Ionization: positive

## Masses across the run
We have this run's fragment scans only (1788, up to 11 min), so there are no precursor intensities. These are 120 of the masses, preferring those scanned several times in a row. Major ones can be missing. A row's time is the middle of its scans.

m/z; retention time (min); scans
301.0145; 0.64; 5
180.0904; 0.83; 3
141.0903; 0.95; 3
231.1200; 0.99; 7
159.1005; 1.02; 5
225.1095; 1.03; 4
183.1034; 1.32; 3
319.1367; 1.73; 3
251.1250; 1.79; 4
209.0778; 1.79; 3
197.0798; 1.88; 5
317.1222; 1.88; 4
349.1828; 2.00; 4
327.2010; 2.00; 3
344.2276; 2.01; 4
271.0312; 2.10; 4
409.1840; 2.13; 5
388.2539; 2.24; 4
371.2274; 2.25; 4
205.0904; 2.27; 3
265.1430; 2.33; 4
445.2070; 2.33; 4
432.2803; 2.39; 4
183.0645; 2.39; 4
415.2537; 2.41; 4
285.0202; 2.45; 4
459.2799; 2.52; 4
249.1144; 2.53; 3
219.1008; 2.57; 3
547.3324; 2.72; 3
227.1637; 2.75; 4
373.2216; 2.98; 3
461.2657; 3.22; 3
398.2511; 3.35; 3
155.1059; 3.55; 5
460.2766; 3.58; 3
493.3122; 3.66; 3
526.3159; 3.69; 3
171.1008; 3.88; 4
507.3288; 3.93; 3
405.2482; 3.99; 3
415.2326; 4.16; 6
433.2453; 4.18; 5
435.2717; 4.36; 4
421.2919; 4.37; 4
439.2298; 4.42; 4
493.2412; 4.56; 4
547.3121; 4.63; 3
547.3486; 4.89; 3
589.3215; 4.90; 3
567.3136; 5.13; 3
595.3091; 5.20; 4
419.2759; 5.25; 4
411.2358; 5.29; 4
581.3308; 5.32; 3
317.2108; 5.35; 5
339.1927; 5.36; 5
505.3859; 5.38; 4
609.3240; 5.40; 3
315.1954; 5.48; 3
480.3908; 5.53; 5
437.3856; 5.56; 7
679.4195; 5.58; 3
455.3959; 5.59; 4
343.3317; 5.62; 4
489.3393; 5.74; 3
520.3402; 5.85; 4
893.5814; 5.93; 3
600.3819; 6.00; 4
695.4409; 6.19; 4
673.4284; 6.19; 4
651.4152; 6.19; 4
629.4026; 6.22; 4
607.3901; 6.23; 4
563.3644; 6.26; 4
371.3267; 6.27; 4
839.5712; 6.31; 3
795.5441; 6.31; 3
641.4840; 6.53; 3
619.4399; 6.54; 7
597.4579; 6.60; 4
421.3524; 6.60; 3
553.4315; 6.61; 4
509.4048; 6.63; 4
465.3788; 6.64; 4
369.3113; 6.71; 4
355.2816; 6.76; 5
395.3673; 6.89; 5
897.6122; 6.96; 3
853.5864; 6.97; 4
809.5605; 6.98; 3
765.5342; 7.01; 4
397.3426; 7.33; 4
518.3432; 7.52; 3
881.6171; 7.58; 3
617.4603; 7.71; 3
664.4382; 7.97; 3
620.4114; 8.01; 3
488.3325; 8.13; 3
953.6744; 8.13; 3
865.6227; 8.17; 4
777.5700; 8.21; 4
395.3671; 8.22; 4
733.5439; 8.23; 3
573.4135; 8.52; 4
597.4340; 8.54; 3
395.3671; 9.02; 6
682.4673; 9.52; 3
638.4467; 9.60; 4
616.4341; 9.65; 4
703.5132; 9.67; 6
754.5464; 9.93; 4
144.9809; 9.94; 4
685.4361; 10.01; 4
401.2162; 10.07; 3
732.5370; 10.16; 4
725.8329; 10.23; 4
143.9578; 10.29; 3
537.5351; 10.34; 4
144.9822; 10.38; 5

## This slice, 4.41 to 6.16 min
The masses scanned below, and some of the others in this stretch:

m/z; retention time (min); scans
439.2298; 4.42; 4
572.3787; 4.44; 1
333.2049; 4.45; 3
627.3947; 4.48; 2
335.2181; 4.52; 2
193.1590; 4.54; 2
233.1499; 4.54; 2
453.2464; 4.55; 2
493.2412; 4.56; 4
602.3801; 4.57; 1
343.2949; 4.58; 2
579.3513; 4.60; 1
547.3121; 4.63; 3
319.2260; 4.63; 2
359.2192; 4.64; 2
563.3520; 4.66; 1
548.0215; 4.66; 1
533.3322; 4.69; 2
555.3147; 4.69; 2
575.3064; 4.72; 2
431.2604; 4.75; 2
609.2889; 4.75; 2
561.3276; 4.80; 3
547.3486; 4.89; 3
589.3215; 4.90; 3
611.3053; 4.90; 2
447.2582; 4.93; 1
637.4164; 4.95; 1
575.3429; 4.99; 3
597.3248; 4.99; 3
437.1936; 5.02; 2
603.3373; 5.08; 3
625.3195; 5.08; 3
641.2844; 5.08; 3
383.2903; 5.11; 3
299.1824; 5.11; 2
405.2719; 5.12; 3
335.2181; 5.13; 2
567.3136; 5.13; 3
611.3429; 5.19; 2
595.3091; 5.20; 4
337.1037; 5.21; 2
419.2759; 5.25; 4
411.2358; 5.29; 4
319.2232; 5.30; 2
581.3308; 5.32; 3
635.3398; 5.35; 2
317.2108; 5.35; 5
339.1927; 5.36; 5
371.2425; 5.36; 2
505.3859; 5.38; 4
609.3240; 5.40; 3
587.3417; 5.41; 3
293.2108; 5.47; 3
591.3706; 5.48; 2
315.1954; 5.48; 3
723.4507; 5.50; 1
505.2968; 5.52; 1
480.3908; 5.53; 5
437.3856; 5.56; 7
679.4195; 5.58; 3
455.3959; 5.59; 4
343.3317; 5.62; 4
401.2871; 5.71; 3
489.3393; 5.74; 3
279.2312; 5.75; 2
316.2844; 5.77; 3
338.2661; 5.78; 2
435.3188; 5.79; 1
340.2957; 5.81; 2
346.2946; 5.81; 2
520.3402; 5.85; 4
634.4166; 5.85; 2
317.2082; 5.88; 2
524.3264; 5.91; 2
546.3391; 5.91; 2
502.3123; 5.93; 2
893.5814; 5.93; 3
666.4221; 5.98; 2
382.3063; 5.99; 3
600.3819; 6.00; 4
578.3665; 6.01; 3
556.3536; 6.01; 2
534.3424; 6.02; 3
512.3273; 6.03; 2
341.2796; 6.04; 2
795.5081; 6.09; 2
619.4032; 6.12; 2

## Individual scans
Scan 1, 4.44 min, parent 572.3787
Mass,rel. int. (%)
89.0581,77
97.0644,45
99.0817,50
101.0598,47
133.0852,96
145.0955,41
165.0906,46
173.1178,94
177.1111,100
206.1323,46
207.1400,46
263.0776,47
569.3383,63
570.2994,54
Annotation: Tentative composition C30H54NO9+.

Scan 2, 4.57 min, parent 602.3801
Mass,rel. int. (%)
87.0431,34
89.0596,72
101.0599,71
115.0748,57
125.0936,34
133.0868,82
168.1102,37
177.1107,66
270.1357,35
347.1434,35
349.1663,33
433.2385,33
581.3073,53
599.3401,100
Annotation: Low-mass fragments fit 115.0748 C6H11O2+, 101.0599 C5H9O2+, 89.0596 C4H9O2+, 87.0431 C4H7O2+. Formula: undetermined. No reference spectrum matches.

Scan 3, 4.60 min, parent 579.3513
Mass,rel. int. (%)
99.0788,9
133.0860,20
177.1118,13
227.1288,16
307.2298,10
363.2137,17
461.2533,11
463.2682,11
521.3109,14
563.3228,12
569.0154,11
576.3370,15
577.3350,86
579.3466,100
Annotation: Low-mass fragments fit 133.0860 C6H13O3+. Formula: undetermined. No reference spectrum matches.

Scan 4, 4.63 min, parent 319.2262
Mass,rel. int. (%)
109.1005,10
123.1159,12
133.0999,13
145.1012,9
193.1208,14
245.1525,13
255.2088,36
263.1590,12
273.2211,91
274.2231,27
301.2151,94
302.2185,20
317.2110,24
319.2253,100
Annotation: Composition C20H31O3+; not identified further. Likely class: Prenol lipids.
Fragment ions: 319.2253 C20H31O3+ precursor; 301.2151 C20H29O2+ (H2O lost); 273.2211 C19H29O+ (CH2O2 lost); 255.2088 C19H27+ (CH2O2 + H2O lost); 245.1525 C16H21O2+ (C4H10O lost); 193.1208 C12H17O2+; 145.1012 C11H13+; 133.0999 C10H13+; 123.1159 C9H15+; 109.1005 C8H13+

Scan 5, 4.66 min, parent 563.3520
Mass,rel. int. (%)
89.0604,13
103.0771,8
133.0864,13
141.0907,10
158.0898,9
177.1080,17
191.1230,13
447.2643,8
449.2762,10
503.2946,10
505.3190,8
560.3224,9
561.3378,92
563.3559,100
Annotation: Low-mass fragments fit 141.0907 C8H13O2+. Formula: undetermined. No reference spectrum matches.

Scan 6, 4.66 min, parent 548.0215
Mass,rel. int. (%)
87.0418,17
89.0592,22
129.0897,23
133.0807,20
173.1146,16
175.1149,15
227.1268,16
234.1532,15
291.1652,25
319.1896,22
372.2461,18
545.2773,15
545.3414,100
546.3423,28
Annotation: Low-mass fragments fit 89.0592 C4H9O2+. Formula: undetermined. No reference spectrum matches.

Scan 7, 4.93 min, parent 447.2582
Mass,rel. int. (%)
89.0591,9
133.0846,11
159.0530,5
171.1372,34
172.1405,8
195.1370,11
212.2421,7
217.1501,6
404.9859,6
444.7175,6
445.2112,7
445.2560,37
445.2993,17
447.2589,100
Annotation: Low-mass fragments fit 171.1372 C10H19O2+, 89.0591 C4H9O2+. Formula: undetermined. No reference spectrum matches.

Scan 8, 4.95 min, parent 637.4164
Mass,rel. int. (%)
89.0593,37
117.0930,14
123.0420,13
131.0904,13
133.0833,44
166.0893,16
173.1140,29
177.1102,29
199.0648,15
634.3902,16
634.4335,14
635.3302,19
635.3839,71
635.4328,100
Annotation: Low-mass fragments fit 89.0593 C4H9O2+. Formula: undetermined. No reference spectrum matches.

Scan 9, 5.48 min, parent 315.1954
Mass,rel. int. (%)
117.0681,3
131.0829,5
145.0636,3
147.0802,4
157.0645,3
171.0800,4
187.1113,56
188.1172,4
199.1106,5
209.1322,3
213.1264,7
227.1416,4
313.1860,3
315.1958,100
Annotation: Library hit: 1,4a-dimethyl-9-oxo-7-propan-2-yl-3,4,10,10a-tetrahydro-2H-phenanthrene-1-carboxylic acid; C20H26O3; [M+H]+; CC(C)c1ccc2c(c1)C(=O)CC1C(C)(C(=O)O)CCCC21C. Class: Prenol lipids.
Fragment ions: 315.1958 C20H27O3+ precursor; 227.1416 C16H19O+ (C4H8O2 lost); 213.1264 C15H17O+; 209.1322 C16H17+; 199.1106 C14H15O+; 187.1113 C13H15O+; 171.0800 C12H11O+; 157.0645 C11H9O+; 147.0802 C10H11O+; 145.0636 C10H9O+

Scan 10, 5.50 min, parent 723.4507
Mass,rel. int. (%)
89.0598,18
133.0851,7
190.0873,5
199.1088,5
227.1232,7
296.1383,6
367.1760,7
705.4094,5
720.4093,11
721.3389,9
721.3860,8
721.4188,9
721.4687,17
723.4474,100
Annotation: Low-mass fragments fit 89.0598 C4H9O2+. Formula: undetermined. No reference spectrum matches.

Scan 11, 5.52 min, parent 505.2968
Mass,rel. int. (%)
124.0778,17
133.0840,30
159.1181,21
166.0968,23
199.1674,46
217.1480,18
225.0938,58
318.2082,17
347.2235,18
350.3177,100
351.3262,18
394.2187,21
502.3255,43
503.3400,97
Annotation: Low-mass fragments fit 166.0968 C8H12N3O+. Formula: undetermined. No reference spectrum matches.

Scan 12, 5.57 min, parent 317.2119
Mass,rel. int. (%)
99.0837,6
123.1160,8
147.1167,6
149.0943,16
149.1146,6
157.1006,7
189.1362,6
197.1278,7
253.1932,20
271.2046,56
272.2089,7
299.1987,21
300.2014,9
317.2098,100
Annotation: Composition C20H29O3+; not identified further.
Fragment ions: 317.2098 C20H29O3+ precursor; 299.1987 C20H27O2+ (H2O lost); 271.2046 C19H27O+ (CH2O2 lost); 253.1932 C19H25+ (CH2O2 + H2O lost); 157.1006 C12H13+; 147.1167 C11H15+; 123.1160 C9H15+

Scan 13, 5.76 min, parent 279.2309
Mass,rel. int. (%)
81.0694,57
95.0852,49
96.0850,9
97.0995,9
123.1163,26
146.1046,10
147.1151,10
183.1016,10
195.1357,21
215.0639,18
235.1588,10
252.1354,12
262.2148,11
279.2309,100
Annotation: Tentative composition C18H31O2+.

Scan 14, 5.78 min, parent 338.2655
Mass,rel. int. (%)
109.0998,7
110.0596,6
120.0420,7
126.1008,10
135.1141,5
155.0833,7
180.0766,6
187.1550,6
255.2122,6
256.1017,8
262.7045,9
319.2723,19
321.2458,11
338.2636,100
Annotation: Tentative composition C18H37NNaO3+. This ion alone may not settle the call.

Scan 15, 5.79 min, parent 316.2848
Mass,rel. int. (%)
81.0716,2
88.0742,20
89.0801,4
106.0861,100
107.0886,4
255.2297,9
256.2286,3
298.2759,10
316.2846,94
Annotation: Likely formula C18H37NO3 ([M+H]+, ion C18H38NO3+). A better scan would help confirm this.
Fragment ions: 316.2846 C18H38NO3+ precursor; 255.2297 C16H31O2+ (C2H7NO lost); 106.0861 C4H12NO2+
Candidates for C18H37NO3 [M+H]+, with the chance of each: N,N-bis(2-hydroxyethyl)tetradecanamide, CCCCCCCCCCCCCC(=O)N(CCO)CCO 0.19; not listed 0.81

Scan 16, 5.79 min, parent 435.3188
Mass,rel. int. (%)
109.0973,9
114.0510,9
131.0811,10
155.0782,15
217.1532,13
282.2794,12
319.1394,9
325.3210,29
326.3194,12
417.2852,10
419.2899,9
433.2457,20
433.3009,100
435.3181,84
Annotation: Tentative composition C23H44N2NaO4+. This ion alone may not settle the call.

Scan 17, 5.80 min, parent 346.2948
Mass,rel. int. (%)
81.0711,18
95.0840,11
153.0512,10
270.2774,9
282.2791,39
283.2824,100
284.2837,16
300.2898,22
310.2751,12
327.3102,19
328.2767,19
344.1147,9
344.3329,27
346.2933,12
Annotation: Tentative composition C19H40NO4+.

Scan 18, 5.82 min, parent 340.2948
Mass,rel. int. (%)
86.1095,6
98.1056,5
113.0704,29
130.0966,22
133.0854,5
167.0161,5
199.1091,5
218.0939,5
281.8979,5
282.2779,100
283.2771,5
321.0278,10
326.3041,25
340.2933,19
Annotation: Tentative composition C19H38N3O2+. A better scan would help confirm this.
Fragment ions: 340.2933 C19H38N3O2+ precursor; 282.2779 C18H36NO+ (CH2N2O lost); 130.0966 C5H12N3O+; 113.0704 C5H9N2O+

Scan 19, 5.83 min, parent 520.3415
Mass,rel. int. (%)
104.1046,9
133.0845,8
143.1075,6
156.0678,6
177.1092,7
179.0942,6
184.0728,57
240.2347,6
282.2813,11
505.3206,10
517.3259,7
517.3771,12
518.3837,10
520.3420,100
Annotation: Formula: undetermined. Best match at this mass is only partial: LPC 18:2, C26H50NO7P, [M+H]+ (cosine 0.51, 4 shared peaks).

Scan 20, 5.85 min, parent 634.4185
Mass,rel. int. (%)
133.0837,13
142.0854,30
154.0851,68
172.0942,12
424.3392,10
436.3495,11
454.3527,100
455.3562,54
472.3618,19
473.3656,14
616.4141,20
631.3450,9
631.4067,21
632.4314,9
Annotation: Mass differences fit C6H10O5 to 472.3618, C6H12O6 to 454.3527. Formula: undetermined. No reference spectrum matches.

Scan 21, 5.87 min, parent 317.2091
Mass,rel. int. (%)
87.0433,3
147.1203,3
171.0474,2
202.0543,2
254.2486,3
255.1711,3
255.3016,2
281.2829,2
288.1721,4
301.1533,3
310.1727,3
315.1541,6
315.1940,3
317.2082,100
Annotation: Tentative composition C18H30NaO3+. A better scan would help confirm this.

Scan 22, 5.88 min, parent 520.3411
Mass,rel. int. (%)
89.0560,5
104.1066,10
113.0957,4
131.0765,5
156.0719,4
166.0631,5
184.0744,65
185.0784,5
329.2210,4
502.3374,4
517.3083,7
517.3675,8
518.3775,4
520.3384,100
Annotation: A weak lead: LPC 18:2, C26H50NO7P, [M+H]+.
Fragment ions: 520.3384 C26H51NO7P+ precursor; 329.2210 C18H34O3P+; 113.0957 C7H13O+; 104.1066 C5H14NO+

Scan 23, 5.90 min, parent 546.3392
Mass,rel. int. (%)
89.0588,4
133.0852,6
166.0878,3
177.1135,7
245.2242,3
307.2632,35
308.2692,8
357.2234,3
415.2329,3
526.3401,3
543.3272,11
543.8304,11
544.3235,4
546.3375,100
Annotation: Low-mass fragments fit 133.0852 C6H13O3+, 89.0588 C4H9O2+. Formula: undetermined. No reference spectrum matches.

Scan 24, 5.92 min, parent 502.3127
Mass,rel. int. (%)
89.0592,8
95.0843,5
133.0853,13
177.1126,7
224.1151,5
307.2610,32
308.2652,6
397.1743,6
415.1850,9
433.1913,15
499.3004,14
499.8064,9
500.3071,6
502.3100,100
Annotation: Tentative composition C27H45NNaO6+. A better scan would help confirm this.

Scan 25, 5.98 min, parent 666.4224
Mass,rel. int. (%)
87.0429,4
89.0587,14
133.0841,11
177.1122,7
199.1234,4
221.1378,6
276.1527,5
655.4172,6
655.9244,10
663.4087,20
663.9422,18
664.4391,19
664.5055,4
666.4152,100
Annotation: Low-mass fragments fit 89.0587 C4H9O2+. Formula: undetermined. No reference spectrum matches.

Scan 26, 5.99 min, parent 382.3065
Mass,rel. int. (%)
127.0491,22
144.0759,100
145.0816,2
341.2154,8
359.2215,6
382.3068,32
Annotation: Tentative composition C21H40N3O3+. A better scan would help confirm this.
Fragment ions: 382.3068 C21H40N3O3+ precursor; 144.0759 C5H10N3O2+; 127.0491 C5H7N2O2+

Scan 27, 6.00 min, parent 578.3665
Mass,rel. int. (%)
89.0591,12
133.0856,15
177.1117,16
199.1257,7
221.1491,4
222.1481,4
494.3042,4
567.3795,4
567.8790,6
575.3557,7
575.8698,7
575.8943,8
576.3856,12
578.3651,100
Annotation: Low-mass fragments fit 133.0856 C6H13O3+, 89.0591 C4H9O2+. Formula: undetermined. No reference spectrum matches.

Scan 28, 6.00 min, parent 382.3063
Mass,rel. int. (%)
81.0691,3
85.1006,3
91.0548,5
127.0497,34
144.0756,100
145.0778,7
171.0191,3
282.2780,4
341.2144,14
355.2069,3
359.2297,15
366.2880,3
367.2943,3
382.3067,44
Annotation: Tentative composition C21H40N3O3+. A better scan would help confirm this.
Fragment ions: 382.3067 C21H40N3O3+ precursor; 144.0756 C5H10N3O2+; 127.0497 C5H7N2O2+; 91.0548 C7H7+

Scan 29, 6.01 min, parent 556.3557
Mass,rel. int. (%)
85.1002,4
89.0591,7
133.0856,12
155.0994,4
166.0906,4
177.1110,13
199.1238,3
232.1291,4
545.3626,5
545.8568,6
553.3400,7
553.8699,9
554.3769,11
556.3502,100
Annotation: Low-mass fragments fit 133.0856 C6H13O3+, 89.0591 C4H9O2+, 85.1002 C6H13+. Formula: undetermined. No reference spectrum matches.

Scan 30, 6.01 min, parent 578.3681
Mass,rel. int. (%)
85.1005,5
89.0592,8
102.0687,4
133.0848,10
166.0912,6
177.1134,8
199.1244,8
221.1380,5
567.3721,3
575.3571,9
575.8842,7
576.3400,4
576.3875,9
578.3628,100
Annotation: Low-mass fragments fit 89.0592 C4H9O2+, 85.1005 C6H13+. Formula: undetermined. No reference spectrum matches.

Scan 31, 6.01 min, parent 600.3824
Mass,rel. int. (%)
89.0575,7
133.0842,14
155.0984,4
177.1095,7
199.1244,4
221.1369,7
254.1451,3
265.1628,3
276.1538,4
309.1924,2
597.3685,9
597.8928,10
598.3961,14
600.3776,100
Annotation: Formula: undetermined. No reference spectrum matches.

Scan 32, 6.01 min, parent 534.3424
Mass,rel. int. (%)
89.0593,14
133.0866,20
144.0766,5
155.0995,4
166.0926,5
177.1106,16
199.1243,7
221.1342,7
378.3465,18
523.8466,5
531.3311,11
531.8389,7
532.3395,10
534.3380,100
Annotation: Low-mass fragments fit 89.0593 C4H9O2+. Formula: undetermined. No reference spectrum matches.

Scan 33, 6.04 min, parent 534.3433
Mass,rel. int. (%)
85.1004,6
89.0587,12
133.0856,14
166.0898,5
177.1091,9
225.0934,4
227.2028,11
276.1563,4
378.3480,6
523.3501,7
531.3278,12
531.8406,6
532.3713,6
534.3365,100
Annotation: Low-mass fragments fit 133.0856 C6H13O3+, 89.0587 C4H9O2+, 85.1004 C6H13+. Formula: undetermined. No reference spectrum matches.

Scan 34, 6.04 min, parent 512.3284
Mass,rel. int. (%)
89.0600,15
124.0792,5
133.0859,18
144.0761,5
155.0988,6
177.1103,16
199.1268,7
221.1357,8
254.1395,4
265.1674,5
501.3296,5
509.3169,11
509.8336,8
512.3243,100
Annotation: Low-mass fragments fit 144.0761 C5H10N3O2+, 133.0859 C6H13O3+, 89.0600 C4H9O2+. Formula: undetermined. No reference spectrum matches.

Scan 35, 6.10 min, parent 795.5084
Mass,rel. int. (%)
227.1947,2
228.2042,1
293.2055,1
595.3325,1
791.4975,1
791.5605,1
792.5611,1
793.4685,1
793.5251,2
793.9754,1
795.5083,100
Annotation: Tentative composition C38H76NaO15+. This ion alone may not settle the call.

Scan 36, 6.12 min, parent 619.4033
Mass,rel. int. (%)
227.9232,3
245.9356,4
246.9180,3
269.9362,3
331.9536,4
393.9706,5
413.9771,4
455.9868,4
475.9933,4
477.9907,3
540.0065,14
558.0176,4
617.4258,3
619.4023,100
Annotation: Tentative composition C30H60NaO11+. A better scan would help confirm this.

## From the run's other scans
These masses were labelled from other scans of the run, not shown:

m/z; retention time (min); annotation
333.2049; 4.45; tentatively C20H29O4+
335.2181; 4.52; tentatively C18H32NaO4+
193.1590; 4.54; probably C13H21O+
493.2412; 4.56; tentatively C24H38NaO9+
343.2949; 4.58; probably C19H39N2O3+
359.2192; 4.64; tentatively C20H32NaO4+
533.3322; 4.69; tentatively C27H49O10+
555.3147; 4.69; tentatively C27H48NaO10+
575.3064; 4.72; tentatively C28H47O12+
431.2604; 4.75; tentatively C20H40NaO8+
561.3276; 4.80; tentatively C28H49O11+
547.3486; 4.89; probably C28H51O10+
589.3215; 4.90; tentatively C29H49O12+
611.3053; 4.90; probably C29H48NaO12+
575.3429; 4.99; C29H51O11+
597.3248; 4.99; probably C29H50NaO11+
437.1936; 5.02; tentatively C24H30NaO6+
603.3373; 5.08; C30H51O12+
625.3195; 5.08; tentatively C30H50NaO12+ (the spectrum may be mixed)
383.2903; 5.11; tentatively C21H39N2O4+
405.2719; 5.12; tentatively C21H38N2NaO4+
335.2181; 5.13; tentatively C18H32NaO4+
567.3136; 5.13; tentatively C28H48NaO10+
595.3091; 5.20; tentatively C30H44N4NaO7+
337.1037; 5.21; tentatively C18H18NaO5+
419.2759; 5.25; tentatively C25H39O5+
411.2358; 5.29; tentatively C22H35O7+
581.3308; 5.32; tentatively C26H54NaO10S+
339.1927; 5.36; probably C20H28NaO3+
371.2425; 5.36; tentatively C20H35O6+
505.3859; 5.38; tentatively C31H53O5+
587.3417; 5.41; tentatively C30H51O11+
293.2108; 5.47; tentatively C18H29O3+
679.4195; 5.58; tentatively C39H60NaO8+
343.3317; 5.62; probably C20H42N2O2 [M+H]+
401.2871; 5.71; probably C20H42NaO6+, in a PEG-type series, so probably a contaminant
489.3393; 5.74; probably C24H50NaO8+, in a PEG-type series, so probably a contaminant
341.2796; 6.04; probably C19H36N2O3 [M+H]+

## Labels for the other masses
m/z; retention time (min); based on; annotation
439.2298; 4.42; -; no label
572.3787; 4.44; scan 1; tentatively C30H54NO9+
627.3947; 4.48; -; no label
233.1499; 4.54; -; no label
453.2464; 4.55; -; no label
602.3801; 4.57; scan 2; no label
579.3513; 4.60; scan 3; no label
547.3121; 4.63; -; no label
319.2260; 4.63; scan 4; C20H31O3+
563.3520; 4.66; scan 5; no label
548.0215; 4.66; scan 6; no label
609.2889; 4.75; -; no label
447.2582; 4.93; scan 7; no label
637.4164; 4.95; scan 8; no label
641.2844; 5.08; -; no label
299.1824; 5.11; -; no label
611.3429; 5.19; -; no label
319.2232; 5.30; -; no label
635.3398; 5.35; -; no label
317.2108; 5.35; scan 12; C20H29O3+
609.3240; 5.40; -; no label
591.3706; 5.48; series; likely an ethoxylated polymer, one of a series 44.026 Da apart in neutral mass
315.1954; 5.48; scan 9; putatively 1,4a-dimethyl-9-oxo-7-propan-2-yl-3,4,10,10a-tetrahydro-2H-phenanthrene-1-carboxylic acid, C20H26O3 [M+H]+
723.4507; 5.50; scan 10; no label
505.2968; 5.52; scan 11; no label
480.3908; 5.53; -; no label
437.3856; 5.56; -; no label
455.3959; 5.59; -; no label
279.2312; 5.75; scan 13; tentatively C18H31O2+
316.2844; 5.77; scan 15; probably C18H37NO3 [M+H]+
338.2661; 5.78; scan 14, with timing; probably [M+Na]+ of the molecule that gives 316.2844 (C18H37NO3)
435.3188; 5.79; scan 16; tentatively C23H44N2NaO4+
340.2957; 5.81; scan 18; tentatively C19H38N3O2+
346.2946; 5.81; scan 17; tentatively C19H40NO4+
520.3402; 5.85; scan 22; tentatively LPC 18:2, C26H50NO7P [M+H]+
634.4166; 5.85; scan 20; no label
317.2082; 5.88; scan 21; tentatively C18H30NaO3+
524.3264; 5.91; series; likely an ethoxylated polymer, one of a series 44.026 Da apart in neutral mass
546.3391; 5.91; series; likely an ethoxylated polymer, one of a series 44.026 Da apart in neutral mass
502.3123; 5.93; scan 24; tentatively C27H45NNaO6+, in a PEG-type series, so probably a contaminant
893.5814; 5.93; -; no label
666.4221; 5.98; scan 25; no label
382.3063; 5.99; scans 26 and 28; tentatively C21H40N3O3+
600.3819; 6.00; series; likely an ethoxylated polymer, one of a series 44.026 Da apart in neutral mass
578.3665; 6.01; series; likely an ethoxylated polymer, one of a series 44.026 Da apart in neutral mass
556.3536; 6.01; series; likely an ethoxylated polymer, one of a series 44.026 Da apart in neutral mass
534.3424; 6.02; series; likely an ethoxylated polymer, one of a series 44.026 Da apart in neutral mass
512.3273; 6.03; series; likely an ethoxylated polymer, one of a series 44.026 Da apart in neutral mass
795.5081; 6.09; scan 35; tentatively C38H76NaO15+
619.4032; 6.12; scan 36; tentatively C30H60NaO11+

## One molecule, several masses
- At 5.77 min, 2 masses probably come from one molecule, C18H37NO3: 316.2844 [M+H]+ and 338.2661 [M+Na]+.